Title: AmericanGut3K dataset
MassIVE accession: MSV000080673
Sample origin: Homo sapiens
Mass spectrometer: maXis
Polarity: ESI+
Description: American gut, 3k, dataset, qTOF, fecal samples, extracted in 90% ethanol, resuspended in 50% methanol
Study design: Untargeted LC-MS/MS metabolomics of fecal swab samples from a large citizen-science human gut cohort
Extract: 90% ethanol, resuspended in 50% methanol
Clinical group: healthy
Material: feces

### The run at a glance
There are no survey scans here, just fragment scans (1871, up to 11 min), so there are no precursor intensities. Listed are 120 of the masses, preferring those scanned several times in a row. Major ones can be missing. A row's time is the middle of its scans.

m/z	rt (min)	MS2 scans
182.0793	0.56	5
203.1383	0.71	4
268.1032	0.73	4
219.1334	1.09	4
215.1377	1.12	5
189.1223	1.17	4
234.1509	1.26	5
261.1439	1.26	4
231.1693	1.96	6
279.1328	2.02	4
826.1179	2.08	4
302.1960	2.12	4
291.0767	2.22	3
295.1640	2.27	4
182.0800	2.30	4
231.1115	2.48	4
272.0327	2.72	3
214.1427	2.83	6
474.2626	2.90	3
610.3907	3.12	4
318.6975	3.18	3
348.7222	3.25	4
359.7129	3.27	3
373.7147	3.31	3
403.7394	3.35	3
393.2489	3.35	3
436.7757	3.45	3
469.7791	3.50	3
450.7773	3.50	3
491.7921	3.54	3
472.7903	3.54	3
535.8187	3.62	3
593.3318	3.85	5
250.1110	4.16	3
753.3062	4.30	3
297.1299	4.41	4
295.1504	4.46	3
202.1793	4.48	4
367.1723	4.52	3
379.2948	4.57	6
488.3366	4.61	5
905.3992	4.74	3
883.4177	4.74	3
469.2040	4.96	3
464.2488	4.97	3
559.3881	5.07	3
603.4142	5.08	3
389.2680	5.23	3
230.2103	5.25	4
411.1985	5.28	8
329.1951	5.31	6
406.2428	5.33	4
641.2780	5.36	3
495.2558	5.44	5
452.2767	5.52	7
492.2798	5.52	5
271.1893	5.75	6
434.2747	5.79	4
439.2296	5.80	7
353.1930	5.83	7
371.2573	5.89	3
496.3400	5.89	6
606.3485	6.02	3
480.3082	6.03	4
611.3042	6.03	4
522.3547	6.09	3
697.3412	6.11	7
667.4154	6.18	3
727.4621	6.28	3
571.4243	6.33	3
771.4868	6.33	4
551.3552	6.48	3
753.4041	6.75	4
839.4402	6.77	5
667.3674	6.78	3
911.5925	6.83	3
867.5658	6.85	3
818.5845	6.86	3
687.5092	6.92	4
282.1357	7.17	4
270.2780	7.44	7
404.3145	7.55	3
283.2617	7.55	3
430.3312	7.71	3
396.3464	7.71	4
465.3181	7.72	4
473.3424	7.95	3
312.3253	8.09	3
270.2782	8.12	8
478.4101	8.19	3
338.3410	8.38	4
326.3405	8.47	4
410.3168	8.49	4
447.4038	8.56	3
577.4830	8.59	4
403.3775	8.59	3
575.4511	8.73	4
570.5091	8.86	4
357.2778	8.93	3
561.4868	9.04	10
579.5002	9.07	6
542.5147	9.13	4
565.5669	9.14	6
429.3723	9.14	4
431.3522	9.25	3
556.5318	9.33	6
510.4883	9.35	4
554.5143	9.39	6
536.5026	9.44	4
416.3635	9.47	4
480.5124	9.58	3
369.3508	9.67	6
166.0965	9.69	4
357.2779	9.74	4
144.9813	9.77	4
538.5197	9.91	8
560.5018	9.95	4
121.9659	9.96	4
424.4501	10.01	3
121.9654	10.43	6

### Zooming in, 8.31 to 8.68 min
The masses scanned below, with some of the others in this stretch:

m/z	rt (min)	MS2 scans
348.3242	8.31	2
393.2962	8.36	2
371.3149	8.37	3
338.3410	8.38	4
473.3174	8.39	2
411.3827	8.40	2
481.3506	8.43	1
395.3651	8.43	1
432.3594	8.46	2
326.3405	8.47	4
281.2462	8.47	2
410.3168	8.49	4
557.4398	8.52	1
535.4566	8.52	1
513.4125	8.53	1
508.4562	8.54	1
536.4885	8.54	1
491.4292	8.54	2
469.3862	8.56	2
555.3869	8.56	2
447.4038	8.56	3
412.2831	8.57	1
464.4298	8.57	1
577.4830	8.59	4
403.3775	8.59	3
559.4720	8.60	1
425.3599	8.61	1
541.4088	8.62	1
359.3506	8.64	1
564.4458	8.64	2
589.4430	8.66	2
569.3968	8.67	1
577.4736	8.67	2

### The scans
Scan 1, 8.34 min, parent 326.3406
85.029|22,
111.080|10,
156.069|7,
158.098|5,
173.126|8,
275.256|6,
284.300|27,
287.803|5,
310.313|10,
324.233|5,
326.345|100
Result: Ion formula probably C21H44NO+. A better scan would help confirm this.

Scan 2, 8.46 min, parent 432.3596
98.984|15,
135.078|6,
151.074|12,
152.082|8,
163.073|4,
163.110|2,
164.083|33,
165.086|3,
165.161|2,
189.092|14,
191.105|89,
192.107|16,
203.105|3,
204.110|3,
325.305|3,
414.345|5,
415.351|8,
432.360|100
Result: Candidate ion formulas, none certain: C24H51NO3P+, score 0.18.

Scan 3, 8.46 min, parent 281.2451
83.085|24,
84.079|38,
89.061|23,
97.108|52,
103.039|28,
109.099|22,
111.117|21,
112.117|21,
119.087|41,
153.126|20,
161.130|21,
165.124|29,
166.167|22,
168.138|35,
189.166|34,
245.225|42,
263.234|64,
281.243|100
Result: Losses from the precursor: H2O to 263.234, 2 H2O to 245.225. Fragments with one fitting formula: 111.117 C8H15+, 83.085 C6H11+.

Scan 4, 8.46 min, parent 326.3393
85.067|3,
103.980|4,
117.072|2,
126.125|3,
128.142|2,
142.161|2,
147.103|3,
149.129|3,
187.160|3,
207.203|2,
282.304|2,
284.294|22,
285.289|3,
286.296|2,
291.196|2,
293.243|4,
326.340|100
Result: Ion formula probably C21H44NO+. A better scan would help confirm this.

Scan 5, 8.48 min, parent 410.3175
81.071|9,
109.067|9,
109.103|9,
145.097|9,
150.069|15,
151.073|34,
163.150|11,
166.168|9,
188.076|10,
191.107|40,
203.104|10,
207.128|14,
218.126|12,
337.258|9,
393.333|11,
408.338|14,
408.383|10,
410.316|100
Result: Fragments with one fitting formula: 81.071 C6H9+.

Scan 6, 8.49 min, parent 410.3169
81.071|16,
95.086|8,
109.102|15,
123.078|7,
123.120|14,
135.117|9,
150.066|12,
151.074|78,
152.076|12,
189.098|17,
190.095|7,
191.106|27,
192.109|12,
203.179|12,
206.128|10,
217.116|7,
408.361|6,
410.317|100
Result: Fragments with one fitting formula: 135.117 C10H15+, 109.102 C8H13+, 95.086 C7H11+, 81.071 C6H9+.

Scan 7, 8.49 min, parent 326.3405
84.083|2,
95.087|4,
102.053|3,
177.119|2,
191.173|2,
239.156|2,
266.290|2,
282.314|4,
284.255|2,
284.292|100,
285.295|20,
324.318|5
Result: Composition C21H44NO+; not identified further. A better scan would help confirm this.
Candidates for C21H43NO [M+H]+, with the chance of each:
0.10 N-propan-2-yloctadecanamide, CCCCCCCCCCCCCCCCCC(=O)NC(C)C
0.05 16-methyl-N-propan-2-ylheptadecanamide, CC(C)CCCCCCCCCCCCCCC(=O)NC(C)C
0.85 something else

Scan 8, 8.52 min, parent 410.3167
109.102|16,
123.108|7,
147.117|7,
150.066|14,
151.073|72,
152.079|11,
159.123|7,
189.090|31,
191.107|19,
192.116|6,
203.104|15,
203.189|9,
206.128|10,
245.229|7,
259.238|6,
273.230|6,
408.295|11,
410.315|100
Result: Fragments with one fitting formula: 109.102 C8H13+.

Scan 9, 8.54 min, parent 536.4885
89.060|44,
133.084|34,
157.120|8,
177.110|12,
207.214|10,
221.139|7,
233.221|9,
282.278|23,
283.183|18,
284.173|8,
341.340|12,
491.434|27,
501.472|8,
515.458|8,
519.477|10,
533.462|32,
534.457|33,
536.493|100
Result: Ion formula probably C30H66NO6+. A better scan would help confirm this.

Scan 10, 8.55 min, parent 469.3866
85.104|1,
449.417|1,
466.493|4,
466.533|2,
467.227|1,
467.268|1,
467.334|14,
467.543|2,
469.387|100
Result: Ion formula probably C26H54NaO5+. This ion alone may not settle the call.

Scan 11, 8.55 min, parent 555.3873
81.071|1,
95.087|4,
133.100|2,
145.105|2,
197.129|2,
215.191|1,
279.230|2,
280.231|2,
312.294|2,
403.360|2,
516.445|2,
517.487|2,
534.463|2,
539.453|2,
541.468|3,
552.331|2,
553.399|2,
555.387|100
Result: Composition C29H56NaO8+; not identified further. This ion alone may not settle the call.

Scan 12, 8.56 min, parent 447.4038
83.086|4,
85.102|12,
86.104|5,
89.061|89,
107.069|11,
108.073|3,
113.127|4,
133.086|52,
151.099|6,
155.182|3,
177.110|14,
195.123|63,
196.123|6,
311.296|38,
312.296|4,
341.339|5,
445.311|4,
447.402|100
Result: Assigned ions: 341.339 C22H45O2+, 195.123 C8H19O5+, 107.069 C4H11O3+, 85.102 C6H13+. Tentatively 2-[2-[2-(2-octadecoxyethoxy)ethoxy]ethoxy]ethanol, CCCCCCCCCCCCCCCCCCOCCOCCOCCOCCO or a related isomer (C26H54O5, [M+H]+). Likely class: Organooxygen compounds.

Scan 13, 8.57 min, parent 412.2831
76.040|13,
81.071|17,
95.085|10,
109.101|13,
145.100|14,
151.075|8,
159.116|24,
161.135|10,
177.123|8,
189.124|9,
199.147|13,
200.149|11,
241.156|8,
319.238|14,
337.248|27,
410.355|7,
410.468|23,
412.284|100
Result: Ion formula probably C26H38NO3+. A better scan would help confirm this.

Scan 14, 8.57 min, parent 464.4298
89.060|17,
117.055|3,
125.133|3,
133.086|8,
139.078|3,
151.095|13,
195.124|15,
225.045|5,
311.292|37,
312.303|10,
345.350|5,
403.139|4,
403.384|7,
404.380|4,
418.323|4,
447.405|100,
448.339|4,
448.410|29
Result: Appears at about the same time as scan 12, and the two masses fit one molecule, C26H54O5, as [M+H]+ there and [M+NH4]+ here. That would make the ion C26H58NO5+.
Candidates for C26H54O5 [M+NH4]+, with the chance of each:
0.41 2-[2-[2-(2-octadecoxyethoxy)ethoxy]ethoxy]ethanol, CCCCCCCCCCCCCCCCCCOCCOCCOCCOCCO
0.59 something else

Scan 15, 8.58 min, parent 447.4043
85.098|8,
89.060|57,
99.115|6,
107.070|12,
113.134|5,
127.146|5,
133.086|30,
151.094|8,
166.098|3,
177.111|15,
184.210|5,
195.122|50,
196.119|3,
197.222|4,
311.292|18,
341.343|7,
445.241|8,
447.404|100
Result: Fragment formulas: 341.343 C22H45O2+, 195.122 C8H19O5+, 107.070 C4H11O3+, 99.115 C7H15+. Tentatively 2-[2-[2-(2-octadecoxyethoxy)ethoxy]ethoxy]ethanol, CCCCCCCCCCCCCCCCCCOCCOCCOCCOCCO or a related isomer (C26H54O5, [M+H]+). Likely class: Organooxygen compounds.

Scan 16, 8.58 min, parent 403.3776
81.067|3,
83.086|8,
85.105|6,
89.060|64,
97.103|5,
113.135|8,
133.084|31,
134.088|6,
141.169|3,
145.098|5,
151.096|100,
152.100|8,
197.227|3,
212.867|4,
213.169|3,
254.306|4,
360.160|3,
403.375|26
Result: Fragments: 151.096 C6H15O4+, 97.103 C7H13+, 83.086 C6H11+. Tentatively 2-[2-(2-octadecoxyethoxy)ethoxy]ethanol, CCCCCCCCCCCCCCCCCCOCCOCCOCCO or a related isomer (C24H50O4, [M+H]+). Likely class: Organooxygen compounds.

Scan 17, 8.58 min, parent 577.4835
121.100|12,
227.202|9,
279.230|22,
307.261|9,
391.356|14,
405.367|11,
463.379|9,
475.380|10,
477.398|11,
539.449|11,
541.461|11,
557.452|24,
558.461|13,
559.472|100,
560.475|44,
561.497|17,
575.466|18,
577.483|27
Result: Ion formula probably C36H65O5+. A better scan would help confirm this.

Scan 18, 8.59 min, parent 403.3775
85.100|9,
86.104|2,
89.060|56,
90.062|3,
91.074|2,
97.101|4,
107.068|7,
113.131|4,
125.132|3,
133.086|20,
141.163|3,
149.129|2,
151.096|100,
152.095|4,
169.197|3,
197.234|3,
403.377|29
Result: Fragments: 151.096 C6H15O4+, 113.131 C8H17+, 85.100 C6H13+. Tentatively 2-[2-(2-octadecoxyethoxy)ethoxy]ethanol, CCCCCCCCCCCCCCCCCCOCCOCCOCCO or a related isomer (C24H50O4, [M+H]+). Likely class: Organooxygen compounds.

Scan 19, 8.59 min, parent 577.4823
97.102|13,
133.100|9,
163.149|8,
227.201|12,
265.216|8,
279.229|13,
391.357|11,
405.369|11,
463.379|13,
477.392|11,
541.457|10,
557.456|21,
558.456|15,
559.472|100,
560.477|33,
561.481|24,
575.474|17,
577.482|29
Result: Assigned product ions: 559.472 C36H63O4+, 463.379 C29H51O4+, 97.102 C7H13+. Ion formula probably C36H65O5+.

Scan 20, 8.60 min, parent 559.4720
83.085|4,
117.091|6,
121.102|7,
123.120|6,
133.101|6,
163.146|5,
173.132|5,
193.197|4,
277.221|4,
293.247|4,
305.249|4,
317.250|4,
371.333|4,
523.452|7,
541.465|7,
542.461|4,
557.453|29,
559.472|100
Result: Assigned ions: 523.452 C36H59O2+, 121.102 C9H13+. Ion formula probably C36H63O4+.

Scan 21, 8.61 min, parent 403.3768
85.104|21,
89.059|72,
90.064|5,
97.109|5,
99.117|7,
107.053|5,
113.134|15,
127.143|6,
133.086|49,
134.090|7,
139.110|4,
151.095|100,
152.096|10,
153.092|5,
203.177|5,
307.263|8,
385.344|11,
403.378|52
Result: Peaks explained: 151.095 C6H15O4+, 139.110 C9H15O+, 113.134 C8H17+, 99.117 C7H15+. Tentatively 2-[2-(2-octadecoxyethoxy)ethoxy]ethanol, CCCCCCCCCCCCCCCCCCOCCOCCOCCO or a related isomer (C24H50O4, [M+H]+). Likely class: Organooxygen compounds.

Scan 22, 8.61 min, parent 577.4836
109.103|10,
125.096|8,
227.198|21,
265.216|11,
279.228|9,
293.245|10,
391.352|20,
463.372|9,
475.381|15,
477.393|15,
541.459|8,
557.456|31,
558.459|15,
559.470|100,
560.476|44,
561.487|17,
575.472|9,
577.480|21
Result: Composition C36H65O5+; not identified further. A better scan would help confirm this.

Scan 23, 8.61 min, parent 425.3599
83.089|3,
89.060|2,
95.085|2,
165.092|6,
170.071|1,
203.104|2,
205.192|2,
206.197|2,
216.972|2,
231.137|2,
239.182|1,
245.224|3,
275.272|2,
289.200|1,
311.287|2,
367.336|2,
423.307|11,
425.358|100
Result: Appears at about the same time as scan 16, and together they fit one molecule, C24H50O4, as [M+H]+ there and [M+Na]+ here. Without that clue: Ion formula probably C26H49O4+. A better scan would help confirm this.

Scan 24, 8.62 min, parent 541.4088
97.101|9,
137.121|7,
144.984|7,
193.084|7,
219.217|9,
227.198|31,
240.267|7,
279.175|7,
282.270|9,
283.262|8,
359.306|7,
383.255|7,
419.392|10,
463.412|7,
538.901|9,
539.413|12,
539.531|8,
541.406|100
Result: Ion formula probably C29H58NaO7+. This ion alone may not settle the call.

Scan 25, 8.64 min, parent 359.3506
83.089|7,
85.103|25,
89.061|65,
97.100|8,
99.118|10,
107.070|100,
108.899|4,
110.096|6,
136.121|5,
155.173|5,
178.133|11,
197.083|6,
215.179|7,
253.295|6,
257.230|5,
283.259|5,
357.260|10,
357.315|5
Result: C22H47O3+; most likely C22H46O3 as [M+H]+. No structure assigned. A better scan would help confirm this.
Candidates for C22H46O3 [M+H]+, with the chance of each:
0.46 2-(2-octadecoxyethoxy)ethanol, CCCCCCCCCCCCCCCCCCOCCOCCO
0.03 2-[2-(16-methylheptadecoxy)ethoxy]ethanol, CC(C)CCCCCCCCCCCCCCCOCCOCCO
0.03 2-methoxy-3-octadecoxypropan-1-ol, CCCCCCCCCCCCCCCCCCOCC(CO)OC
0.48 something else

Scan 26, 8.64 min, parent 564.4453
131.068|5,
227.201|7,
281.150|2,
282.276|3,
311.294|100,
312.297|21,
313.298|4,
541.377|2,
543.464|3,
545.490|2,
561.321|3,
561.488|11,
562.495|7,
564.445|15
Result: Assigned ions: 311.294 C20H39O2+, 227.201 C14H27O2+. C30H62NO8+; most likely C30H58O8 as [M+NH4]+. No structure assigned. Likely class: Carboxylic acids and derivatives.
Candidates for C30H58O8 [M+NH4]+, with the chance of each:
0.14 CCCCCCCCCCCCCCCCCC(=O)OCCOCCOCCOCCOCC(=O)OCC (in silico)
0.07 CCCCCCCCCCCCCCCCCC(=O)OCCOCCOCCOCCOCCC(=O)OC
0.79 something else

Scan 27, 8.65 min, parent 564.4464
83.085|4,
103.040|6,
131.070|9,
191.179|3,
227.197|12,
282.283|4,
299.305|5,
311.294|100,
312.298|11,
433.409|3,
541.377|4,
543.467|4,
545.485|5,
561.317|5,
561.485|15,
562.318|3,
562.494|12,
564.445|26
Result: C30H62NO8+; most likely C30H58O8 as [M+NH4]+. No structure assigned. A better scan would help confirm this.
Candidates for C30H58O8 [M+NH4]+, with the chance of each:
0.33 CCCCCCCCCCCCCCCCCC(=O)OCCOCCOCCOCCOCCC(=O)OC
0.08 CCCCCCCCCCCCCCCCCC(=O)OCCOCCOCCOCCOCCOC(C)=O
0.59 something else

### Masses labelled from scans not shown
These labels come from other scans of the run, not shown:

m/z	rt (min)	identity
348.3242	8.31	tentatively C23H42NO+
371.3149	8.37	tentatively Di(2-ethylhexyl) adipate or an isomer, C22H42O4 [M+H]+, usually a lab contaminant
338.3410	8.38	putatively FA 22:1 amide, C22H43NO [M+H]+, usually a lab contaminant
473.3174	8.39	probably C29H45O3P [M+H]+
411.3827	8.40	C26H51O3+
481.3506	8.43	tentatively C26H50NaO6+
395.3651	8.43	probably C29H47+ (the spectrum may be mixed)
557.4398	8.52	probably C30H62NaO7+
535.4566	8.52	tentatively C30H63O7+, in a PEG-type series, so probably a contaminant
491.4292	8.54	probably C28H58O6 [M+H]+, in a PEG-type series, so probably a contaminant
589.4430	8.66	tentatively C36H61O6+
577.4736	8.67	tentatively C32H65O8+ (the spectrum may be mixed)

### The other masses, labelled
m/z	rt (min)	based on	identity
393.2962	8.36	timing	probably [M+Na]+ of the molecule that gives 371.3149 (tentatively Di(2-ethylhexyl) adipate or an isomer), usually a lab contaminant
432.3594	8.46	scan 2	unknown
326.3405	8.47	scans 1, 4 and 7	tentatively C21H44NO+
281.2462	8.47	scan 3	unknown
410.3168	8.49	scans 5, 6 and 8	unknown
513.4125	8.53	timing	probably [M+Na]+ of the molecule that gives 491.4292 (C28H58O6), in a PEG-type series, so probably a contaminant
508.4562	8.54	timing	probably [M+NH4]+ of the molecule that gives 491.4292 (C28H58O6), in a PEG-type series, so probably a contaminant
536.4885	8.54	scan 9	tentatively C30H66NO6+
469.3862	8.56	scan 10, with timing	probably [M+Na]+ of the molecule that gives 447.4038 (C26H54O5), usually a lab contaminant
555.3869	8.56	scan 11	probably C29H56NaO8+
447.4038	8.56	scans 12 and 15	tentatively 2-[2-[2-(2-octadecoxyethoxy)ethoxy]ethoxy]ethanol or an isomer, C26H54O5 [M+H]+, usually a lab contaminant
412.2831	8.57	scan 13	tentatively C26H38NO3+
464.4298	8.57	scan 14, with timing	probably [M+NH4]+ of the molecule that gives 447.4038 (C26H54O5), usually a lab contaminant
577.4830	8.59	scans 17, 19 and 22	tentatively C36H65O5+
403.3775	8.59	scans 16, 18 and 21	tentatively 2-[2-(2-octadecoxyethoxy)ethoxy]ethanol or an isomer, C24H50O4 [M+H]+, usually a lab contaminant
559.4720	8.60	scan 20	tentatively C36H63O4+
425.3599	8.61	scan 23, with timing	tentatively C26H49O4+, though it may just be [M+Na]+ of the molecule that gives 403.3775 (tentatively 2-[2-(2-octadecoxyethoxy)ethoxy]ethanol or an isomer), usually a lab contaminant
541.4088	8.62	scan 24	tentatively C29H58NaO7+
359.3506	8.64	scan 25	probably C22H46O3 [M+H]+, in a PEG-type series, so probably a contaminant
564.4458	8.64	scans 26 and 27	probably C30H58O8 [M+NH4]+
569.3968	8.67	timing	probably [M+Na]+ of the molecule that gives 564.4458 (C30H58O8)

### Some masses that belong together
- At 8.37 min, 2 masses probably come from one molecule, tentatively Di(2-ethylhexyl) adipate or an isomer (C22H42O4), usually a lab contaminant: 371.3149 [M+H]+ and 393.2962 [M+Na]+.
- At 8.54 min, 3 masses probably come from one molecule, C28H58O6, in a PEG-type series, so probably a contaminant: 491.4292 [M+H]+, 513.4125 [M+Na]+ and 508.4562 [M+NH4]+.
- At 8.56 min, 3 masses probably come from one molecule, tentatively 2-[2-[2-(2-octadecoxyethoxy)ethoxy]ethoxy]ethanol or an isomer (C26H54O5), usually a lab contaminant: 447.4038 [M+H]+, 469.3862 [M+Na]+ and 464.4298 [M+NH4]+.
- At 8.64 min, 2 masses probably come from one molecule, C30H58O8: 564.4458 [M+NH4]+ and 569.3968 [M+Na]+.